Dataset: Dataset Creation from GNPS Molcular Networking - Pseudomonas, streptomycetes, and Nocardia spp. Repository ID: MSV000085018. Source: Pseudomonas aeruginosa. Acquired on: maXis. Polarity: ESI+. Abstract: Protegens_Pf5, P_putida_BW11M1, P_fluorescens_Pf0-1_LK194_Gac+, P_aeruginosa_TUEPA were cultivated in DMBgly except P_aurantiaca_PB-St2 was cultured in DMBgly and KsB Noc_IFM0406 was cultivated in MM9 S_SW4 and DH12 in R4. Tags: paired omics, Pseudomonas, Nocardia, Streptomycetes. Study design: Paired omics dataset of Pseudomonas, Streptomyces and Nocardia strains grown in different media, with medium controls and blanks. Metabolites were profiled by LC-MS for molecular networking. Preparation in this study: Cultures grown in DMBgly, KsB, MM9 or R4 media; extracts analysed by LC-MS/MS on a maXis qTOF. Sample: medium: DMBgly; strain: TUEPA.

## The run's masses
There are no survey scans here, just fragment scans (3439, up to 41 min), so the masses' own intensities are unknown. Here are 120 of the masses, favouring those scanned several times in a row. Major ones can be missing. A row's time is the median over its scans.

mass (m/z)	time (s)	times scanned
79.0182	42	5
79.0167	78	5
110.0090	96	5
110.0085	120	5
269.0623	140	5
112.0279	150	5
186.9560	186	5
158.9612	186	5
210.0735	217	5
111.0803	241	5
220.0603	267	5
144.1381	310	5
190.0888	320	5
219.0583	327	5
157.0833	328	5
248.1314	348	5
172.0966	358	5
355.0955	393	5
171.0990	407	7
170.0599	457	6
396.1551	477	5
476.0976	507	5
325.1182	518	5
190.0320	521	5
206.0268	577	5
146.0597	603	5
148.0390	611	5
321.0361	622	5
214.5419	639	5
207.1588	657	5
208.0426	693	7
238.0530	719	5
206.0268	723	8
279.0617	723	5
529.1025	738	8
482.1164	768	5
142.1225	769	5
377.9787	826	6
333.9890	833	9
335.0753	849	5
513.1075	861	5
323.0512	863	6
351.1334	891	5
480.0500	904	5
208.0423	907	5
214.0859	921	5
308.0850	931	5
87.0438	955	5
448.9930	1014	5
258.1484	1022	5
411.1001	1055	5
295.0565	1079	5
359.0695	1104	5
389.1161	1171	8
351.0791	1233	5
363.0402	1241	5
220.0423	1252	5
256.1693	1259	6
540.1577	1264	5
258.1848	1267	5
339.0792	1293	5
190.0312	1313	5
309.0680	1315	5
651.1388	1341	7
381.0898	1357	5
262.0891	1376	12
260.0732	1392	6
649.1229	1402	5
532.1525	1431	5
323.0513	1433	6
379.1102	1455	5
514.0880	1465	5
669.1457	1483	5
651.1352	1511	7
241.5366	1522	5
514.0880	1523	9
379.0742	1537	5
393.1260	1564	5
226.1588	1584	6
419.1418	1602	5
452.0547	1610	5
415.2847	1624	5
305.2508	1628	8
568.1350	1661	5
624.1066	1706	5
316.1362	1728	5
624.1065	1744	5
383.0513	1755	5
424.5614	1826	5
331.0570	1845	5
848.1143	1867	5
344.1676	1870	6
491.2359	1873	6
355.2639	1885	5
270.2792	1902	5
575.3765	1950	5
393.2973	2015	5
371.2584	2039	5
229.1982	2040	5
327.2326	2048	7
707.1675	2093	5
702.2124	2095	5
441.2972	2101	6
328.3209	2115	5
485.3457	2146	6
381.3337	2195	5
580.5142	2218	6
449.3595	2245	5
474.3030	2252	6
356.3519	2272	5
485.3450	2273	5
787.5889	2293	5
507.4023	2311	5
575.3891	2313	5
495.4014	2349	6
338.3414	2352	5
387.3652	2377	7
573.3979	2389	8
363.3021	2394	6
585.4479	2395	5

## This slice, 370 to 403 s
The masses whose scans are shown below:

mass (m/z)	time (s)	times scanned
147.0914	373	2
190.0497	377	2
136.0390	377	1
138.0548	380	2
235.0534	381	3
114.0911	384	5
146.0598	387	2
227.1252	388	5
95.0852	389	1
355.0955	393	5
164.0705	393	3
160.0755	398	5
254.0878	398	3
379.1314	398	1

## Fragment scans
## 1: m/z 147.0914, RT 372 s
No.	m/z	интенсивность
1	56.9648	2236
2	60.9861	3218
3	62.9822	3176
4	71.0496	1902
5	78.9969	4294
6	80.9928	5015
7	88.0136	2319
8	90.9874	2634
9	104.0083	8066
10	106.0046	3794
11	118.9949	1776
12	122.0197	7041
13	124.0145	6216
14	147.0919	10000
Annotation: The ion is C9H11N2+. A better scan would help confirm this. Some main peaks are unassigned, so the spectrum may be mixed.

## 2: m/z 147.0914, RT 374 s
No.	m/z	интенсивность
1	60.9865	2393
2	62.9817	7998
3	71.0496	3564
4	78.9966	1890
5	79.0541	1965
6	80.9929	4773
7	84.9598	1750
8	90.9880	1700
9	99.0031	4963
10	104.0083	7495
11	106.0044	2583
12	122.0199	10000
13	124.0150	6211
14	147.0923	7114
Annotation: The ion is C9H11N2+. A better scan would help confirm this. Some main peaks are unassigned, so the spectrum may be mixed.

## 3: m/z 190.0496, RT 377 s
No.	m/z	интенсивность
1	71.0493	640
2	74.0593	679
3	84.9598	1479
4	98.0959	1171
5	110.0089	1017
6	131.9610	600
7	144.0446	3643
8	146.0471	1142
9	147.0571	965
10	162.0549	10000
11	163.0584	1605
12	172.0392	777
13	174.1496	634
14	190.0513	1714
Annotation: Likely formula C10H7NO3 ([M+H]+, ion C10H8NO3+).
Chance of each structure for C10H7NO3 [M+H]+:
8-hydroxy-2-quinolinecarboxylic acid, O=C(O)c1ccc2cccc(O)c2n1 10%
Kynurenic acid, O=C(O)c1cc(=O)c2ccccc2[nH]1 6%
(8-hydroxyquinolin-2-yl) formate, O=COc1ccc2cccc(O)c2n1 4%
other 80%
Peak assignments:
144.0446 = C9H6NO+ loss of CH2O2
162.0549 = C9H8NO2+ loss of CO
172.0392 = C10H6NO2+ loss of H2O
190.0513 = precursor

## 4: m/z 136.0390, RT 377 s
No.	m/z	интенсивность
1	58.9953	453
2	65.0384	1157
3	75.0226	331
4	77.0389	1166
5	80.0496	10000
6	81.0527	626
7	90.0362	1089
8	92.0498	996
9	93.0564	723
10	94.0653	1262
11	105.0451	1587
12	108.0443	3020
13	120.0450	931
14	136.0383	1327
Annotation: Likely formula C7H5NO2 ([M+H]+, ion C7H6NO2+).
Peak assignments:
65.0384 = C5H5+ loss of C2HNO2
77.0389 = C6H5+ loss of CHNO2
80.0496 = C5H6N+ loss of C2O2
92.0498 = C6H6N+ loss of CO2
108.0443 = C6H6NO+ loss of CO
136.0383 = precursor

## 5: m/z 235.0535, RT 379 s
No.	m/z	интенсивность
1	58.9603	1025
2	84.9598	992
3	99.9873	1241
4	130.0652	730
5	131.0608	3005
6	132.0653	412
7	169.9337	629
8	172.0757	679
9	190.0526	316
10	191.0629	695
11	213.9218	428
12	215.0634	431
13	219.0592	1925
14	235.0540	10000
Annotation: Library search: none. No formula scored well. Small ions: 131.0608 C8H7N2+, 130.0652 C9H8N+. Often a marker: 130.0652 (indole methylene); isomers are possible.

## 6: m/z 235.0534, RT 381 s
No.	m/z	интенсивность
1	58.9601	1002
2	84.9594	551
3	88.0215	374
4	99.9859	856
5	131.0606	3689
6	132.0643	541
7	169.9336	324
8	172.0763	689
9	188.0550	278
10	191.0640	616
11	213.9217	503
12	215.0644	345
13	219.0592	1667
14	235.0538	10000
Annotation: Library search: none. Tentative formulas, best first: C11H11N2O2S+, score 0.87. Assuming C11H11N2O2S+: fragment formulas: 191.0640 C10H11N2S+, 172.0763 C11H10NO+, 131.0606 C8H7N2+, 99.9859 C3H2NOS+, 88.0215 C3H6NS+. Precursor loses CO2 to 191.0640.

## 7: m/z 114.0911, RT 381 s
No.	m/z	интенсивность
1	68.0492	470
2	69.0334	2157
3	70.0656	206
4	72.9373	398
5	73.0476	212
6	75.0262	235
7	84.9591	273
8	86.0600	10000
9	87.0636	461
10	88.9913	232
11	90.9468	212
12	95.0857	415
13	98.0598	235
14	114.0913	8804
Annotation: Likely Caprolactam, OC1=NCCCCC1 (C6H11NO, [M+H]+).
Chance of each structure for C6H11NO [M+H]+:
Caprolactam, OC1=NCCCCC1 76%
other 24%
Peak assignments:
68.0492 = C4H6N+ loss of C2H6O
69.0334 = C4H5O+ loss of C2H7N
86.0600 = C4H8NO+ loss of C2H4
114.0913 = precursor

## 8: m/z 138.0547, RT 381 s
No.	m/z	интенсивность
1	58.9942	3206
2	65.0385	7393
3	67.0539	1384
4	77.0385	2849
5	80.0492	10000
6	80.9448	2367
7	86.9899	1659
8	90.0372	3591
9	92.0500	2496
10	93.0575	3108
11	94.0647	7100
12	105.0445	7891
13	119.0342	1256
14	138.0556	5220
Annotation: The ion is C7H8NO2+.
Peak assignments:
65.0385 = C5H5+ loss of C2H3NO2
67.0539 = C5H7+ loss of C2HNO2
77.0385 = C6H5+ loss of CH3NO2
80.0492 = C5H6N+ loss of C2H2O2
92.0500 = C6H6N+ loss of CH2O2
93.0575 = C6H7N+•
94.0647 = C6H8N+ loss of CO2
138.0556 = precursor

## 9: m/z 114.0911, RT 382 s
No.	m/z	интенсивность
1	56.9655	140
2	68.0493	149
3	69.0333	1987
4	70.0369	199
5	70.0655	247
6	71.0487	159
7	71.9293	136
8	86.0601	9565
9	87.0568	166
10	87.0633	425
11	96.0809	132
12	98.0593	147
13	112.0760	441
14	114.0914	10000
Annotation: Likely 1-Ethyl-2-pyrrolidinone, CCN1CCCC1=O (C6H11NO, [M+H]+).
Chance of each structure for C6H11NO [M+H]+:
1-Ethyl-2-pyrrolidinone, CCN1CCCC1=O 84%
other 16%
Peak assignments:
69.0333 = C4H5O+ loss of C2H7N
86.0601 = C4H8NO+ loss of C2H4
114.0914 = precursor

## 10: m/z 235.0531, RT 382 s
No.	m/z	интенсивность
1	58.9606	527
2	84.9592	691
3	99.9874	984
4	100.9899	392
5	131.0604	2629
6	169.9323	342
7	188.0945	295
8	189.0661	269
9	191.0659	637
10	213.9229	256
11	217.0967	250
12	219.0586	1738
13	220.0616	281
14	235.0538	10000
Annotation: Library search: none. No formula scored well. Small ions: 131.0604 C8H7N2+.

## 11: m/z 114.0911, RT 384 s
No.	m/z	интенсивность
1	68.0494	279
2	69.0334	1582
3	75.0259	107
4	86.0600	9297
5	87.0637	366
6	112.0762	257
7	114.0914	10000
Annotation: [M+H]+ of C6H11NO; best candidate, uncertain: 1-Ethyl-2-pyrrolidinone, CCN1CCCC1=O.
Chance of each structure for C6H11NO [M+H]+:
1-Ethyl-2-pyrrolidinone, CCN1CCCC1=O 64%
other 36%
Peak assignments:
69.0334 = C4H5O+ loss of C2H7N
86.0600 = C4H8NO+ loss of C2H4
114.0914 = precursor

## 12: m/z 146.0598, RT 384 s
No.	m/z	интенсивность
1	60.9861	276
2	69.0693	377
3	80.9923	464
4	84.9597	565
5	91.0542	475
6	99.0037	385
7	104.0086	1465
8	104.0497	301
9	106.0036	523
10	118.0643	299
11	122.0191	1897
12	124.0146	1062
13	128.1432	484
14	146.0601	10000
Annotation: Best ion formula, uncertain: C9H8NO+.

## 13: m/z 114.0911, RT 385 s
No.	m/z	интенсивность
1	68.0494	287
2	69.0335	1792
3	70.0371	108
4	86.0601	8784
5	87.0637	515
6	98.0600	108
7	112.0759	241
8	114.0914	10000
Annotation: [M+H]+ of C6H11NO; best candidate, uncertain: 1-Ethyl-2-pyrrolidinone, CCN1CCCC1=O.
Chance of each structure for C6H11NO [M+H]+:
1-Ethyl-2-pyrrolidinone, CCN1CCCC1=O 64%
other 36%
Peak assignments:
69.0335 = C4H5O+ loss of C2H7N
86.0601 = C4H8NO+ loss of C2H4
114.0914 = precursor

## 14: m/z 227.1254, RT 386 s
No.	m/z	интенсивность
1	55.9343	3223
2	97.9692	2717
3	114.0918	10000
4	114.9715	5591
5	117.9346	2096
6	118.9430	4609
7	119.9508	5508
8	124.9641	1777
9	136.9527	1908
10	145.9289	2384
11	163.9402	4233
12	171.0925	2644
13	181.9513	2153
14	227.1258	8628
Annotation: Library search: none. No formula scored well.

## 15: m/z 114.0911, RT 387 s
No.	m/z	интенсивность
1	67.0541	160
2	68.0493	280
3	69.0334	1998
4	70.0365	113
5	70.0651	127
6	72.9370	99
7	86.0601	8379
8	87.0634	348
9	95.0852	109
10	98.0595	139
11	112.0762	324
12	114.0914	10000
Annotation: Likely 1-Ethyl-2-pyrrolidinone, CCN1CCCC1=O (C6H11NO, [M+H]+).
Chance of each structure for C6H11NO [M+H]+:
1-Ethyl-2-pyrrolidinone, CCN1CCCC1=O 85%
other 15%
Peak assignments:
69.0334 = C4H5O+ loss of C2H7N
86.0601 = C4H8NO+ loss of C2H4
114.0914 = precursor

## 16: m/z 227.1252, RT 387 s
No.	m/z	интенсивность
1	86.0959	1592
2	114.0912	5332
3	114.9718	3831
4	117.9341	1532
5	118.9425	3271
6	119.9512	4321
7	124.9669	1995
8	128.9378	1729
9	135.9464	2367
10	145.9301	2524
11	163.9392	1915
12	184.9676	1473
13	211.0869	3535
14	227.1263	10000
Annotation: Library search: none. No formula scored well. Small ions: 86.0959 C5H12N+. Often a marker: 86.0959 (leucine or isoleucine immonium); isomers are possible.

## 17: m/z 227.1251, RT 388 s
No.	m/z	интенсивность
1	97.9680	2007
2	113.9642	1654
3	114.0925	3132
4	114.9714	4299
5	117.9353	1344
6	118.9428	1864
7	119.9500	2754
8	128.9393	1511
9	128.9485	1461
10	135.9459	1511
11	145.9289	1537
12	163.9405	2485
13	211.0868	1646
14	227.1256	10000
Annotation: Best ion formula, uncertain: C10H20NaO4+. This spectrum alone may not be enough to confirm it. Some main peaks are unassigned, so the spectrum may be mixed.

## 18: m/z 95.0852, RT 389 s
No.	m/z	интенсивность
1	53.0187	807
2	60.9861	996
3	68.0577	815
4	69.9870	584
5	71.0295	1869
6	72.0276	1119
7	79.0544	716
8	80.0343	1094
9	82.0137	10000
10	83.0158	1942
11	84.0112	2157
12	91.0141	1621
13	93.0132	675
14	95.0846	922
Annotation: Best ion formula, uncertain: C7H11+. May be an in-source fragment. Some main peaks are unassigned, so the spectrum may be mixed.

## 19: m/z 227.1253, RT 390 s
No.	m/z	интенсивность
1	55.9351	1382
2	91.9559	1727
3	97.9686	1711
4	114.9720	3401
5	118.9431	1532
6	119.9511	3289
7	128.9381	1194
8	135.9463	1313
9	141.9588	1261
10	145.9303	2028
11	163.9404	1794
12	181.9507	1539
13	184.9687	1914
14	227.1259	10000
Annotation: Best ion formula, uncertain: C10H20NaO4+. This spectrum alone may not be enough to confirm it. Some main peaks are unassigned, so the spectrum may be mixed.

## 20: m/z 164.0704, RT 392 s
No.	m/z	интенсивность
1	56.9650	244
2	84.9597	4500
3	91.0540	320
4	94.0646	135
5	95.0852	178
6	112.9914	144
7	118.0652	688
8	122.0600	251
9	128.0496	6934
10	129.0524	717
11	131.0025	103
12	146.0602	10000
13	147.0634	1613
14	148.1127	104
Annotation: Likely formula C9H9NO2 ([M+H]+, ion C9H10NO2+).
Chance of each structure for C9H9NO2 [M+H]+:
3-hydroxy-3-methyloxindole, CC1(O)C(=O)Nc2ccccc21 23%
2,3-dihydroindole-1-carboxylic acid, O=C(O)N1CCc2ccccc21 5%
4-methyl-1,4-dihydro-3,1-benzoxazin-2-one, CC1OC(=O)Nc2ccccc21 4%
other 68%
Peak assignments:
118.0652 = C8H8N+ loss of CH2O2
128.0496 = C9H6N+ loss of 2 H2O
146.0602 = C9H8NO+ loss of H2O

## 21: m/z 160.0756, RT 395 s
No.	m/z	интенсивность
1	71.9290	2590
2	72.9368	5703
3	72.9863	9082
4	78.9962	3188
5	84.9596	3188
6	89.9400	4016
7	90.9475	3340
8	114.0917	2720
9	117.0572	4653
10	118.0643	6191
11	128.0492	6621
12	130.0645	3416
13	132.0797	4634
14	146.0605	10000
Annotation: The ion is C10H10NO+. Some main peaks are unassigned, so the spectrum may be mixed.

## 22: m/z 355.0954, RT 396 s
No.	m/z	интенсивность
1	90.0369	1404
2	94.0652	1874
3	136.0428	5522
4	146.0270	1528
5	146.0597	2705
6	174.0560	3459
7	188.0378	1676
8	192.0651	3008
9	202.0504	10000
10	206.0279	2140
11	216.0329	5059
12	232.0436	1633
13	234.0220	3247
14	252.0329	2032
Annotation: Likely formula C15H18N2O6S ([M+H]+, ion C15H19N2O6S+).
Peak assignments:
90.0369 = C3H8NS+
94.0652 = C6H8N+
136.0428 = C4H10NO2S+
146.0270 = C5H8NO2S+
146.0597 = C9H8NO+
174.0560 = C10H8NO2+
188.0378 = C7H10NO3S+
192.0651 = C10H10NO3+
202.0504 = C11H8NO3+
206.0279 = C10H8NO2S+
216.0329 = C8H10NO4S+
232.0436 = C12H10NO2S+
234.0220 = C11H8NO3S+
252.0329 = C11H10NO4S+

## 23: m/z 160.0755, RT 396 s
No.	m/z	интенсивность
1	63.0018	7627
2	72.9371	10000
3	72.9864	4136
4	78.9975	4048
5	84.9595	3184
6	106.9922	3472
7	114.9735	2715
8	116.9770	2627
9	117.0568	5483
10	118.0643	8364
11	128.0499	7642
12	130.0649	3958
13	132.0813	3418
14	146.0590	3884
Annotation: Likely formula C10H9NO ([M+H]+, ion C10H10NO+). Some main peaks are unassigned, so the spectrum may be mixed.

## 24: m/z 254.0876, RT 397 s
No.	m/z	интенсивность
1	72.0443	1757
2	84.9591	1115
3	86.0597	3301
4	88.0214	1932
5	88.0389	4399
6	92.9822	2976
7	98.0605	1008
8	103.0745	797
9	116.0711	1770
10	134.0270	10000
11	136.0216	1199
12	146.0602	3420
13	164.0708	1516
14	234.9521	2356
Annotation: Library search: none. No formula scored well. Small ions: 116.0711 C5H10NO2+, 88.0389 C3H6NO2+, 86.0597 C4H8NO+, 72.0443 C3H6NO+.

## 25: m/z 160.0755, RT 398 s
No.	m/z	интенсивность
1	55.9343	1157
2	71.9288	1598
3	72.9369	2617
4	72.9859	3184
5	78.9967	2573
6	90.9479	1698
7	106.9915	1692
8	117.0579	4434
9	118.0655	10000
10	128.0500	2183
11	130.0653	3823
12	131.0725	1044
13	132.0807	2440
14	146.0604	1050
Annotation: Likely formula C10H9NO ([M+H]+, ion C10H10NO+).
Peak assignments:
117.0579 = C8H7N+•
118.0655 = C8H8N+ loss of C2H2O
128.0500 = C9H6N+ loss of CH4O
130.0653 = C9H8N+ loss of CH2O
131.0725 = C9H9N+•
132.0807 = C9H10N+ loss of CO
146.0604 = C9H8NO+ loss of CH2

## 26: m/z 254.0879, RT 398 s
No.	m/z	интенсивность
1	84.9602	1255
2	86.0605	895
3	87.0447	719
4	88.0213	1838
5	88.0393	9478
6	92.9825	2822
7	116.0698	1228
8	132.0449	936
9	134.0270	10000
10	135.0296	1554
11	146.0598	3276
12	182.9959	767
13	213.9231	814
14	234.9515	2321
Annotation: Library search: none. No formula scored well. Small ions: 88.0393 C3H6NO2+, 87.0447 C4H7O2+, 86.0605 C4H8NO+.

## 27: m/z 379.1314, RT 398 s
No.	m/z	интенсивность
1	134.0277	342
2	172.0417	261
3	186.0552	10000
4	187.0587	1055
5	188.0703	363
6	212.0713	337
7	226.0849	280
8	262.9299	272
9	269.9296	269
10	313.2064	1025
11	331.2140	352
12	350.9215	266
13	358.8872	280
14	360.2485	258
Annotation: Best ion formula, uncertain: C18H23N2O5S+.
Peak assignments:
186.0552 = C11H8NO2+

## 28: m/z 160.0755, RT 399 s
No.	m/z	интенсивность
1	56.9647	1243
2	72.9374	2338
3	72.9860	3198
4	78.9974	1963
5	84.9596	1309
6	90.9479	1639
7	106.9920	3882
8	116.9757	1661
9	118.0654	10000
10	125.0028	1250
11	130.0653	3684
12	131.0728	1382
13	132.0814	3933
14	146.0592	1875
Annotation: [M+H]+ of C10H9NO; best candidate, uncertain: Indole-3-acetaldehyde, O=CCc1c[nH]c2ccccc12.
Chance of each structure for C10H9NO [M+H]+:
Indole-3-acetaldehyde, O=CCc1c[nH]c2ccccc12 57%
Echinopsine, Cn1ccc(=O)c2ccccc21 4%
other 39%
Peak assignments:
118.0654 = C8H8N+ loss of C2H2O
130.0653 = C9H8N+ loss of CH2O
131.0728 = C9H9N+•
132.0814 = C9H10N+ loss of CO
146.0592 = C9H8NO+ loss of CH2

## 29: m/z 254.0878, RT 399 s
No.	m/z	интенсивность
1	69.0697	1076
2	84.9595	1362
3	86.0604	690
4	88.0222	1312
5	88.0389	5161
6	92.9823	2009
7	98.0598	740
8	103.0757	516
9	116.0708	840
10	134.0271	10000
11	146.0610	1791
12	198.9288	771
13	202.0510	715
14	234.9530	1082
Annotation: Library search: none. No formula scored well. Small ions: 116.0708 C5H10NO2+, 88.0389 C3H6NO2+, 86.0604 C4H8NO+.

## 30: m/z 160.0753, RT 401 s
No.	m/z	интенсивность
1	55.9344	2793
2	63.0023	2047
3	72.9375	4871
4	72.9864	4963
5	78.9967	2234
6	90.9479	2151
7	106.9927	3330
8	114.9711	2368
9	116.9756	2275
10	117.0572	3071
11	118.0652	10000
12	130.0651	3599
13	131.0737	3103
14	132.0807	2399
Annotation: Likely formula C10H9NO ([M+H]+, ion C10H10NO+). Some main peaks are unassigned, so the spectrum may be mixed.

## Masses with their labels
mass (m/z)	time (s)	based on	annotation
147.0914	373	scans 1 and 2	probably C9H11N2+ (the spectrum may be mixed)
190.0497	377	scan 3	probably C10H7NO3 [M+H]+
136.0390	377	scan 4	probably C7H5NO2 [M+H]+
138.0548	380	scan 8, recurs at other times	C7H8NO2+ (perhaps background, or a peak's tail)
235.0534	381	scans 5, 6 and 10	unknown
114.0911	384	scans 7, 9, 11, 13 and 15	likely Caprolactam, C6H11NO [M+H]+, usually a lab contaminant
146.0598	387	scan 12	tentatively C9H8NO+
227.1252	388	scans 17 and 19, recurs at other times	tentatively C10H20NaO4+ (the spectrum may be mixed) (perhaps background, or a peak's tail)
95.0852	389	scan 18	tentatively C7H11+ (the spectrum may be mixed)
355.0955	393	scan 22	probably C15H18N2O6S [M+H]+
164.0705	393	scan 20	probably C9H9NO2 [M+H]+
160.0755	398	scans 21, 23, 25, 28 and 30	tentatively Indole-3-acetaldehyde, C10H9NO [M+H]+
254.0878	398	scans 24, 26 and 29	unknown
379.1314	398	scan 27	tentatively C18H23N2O5S+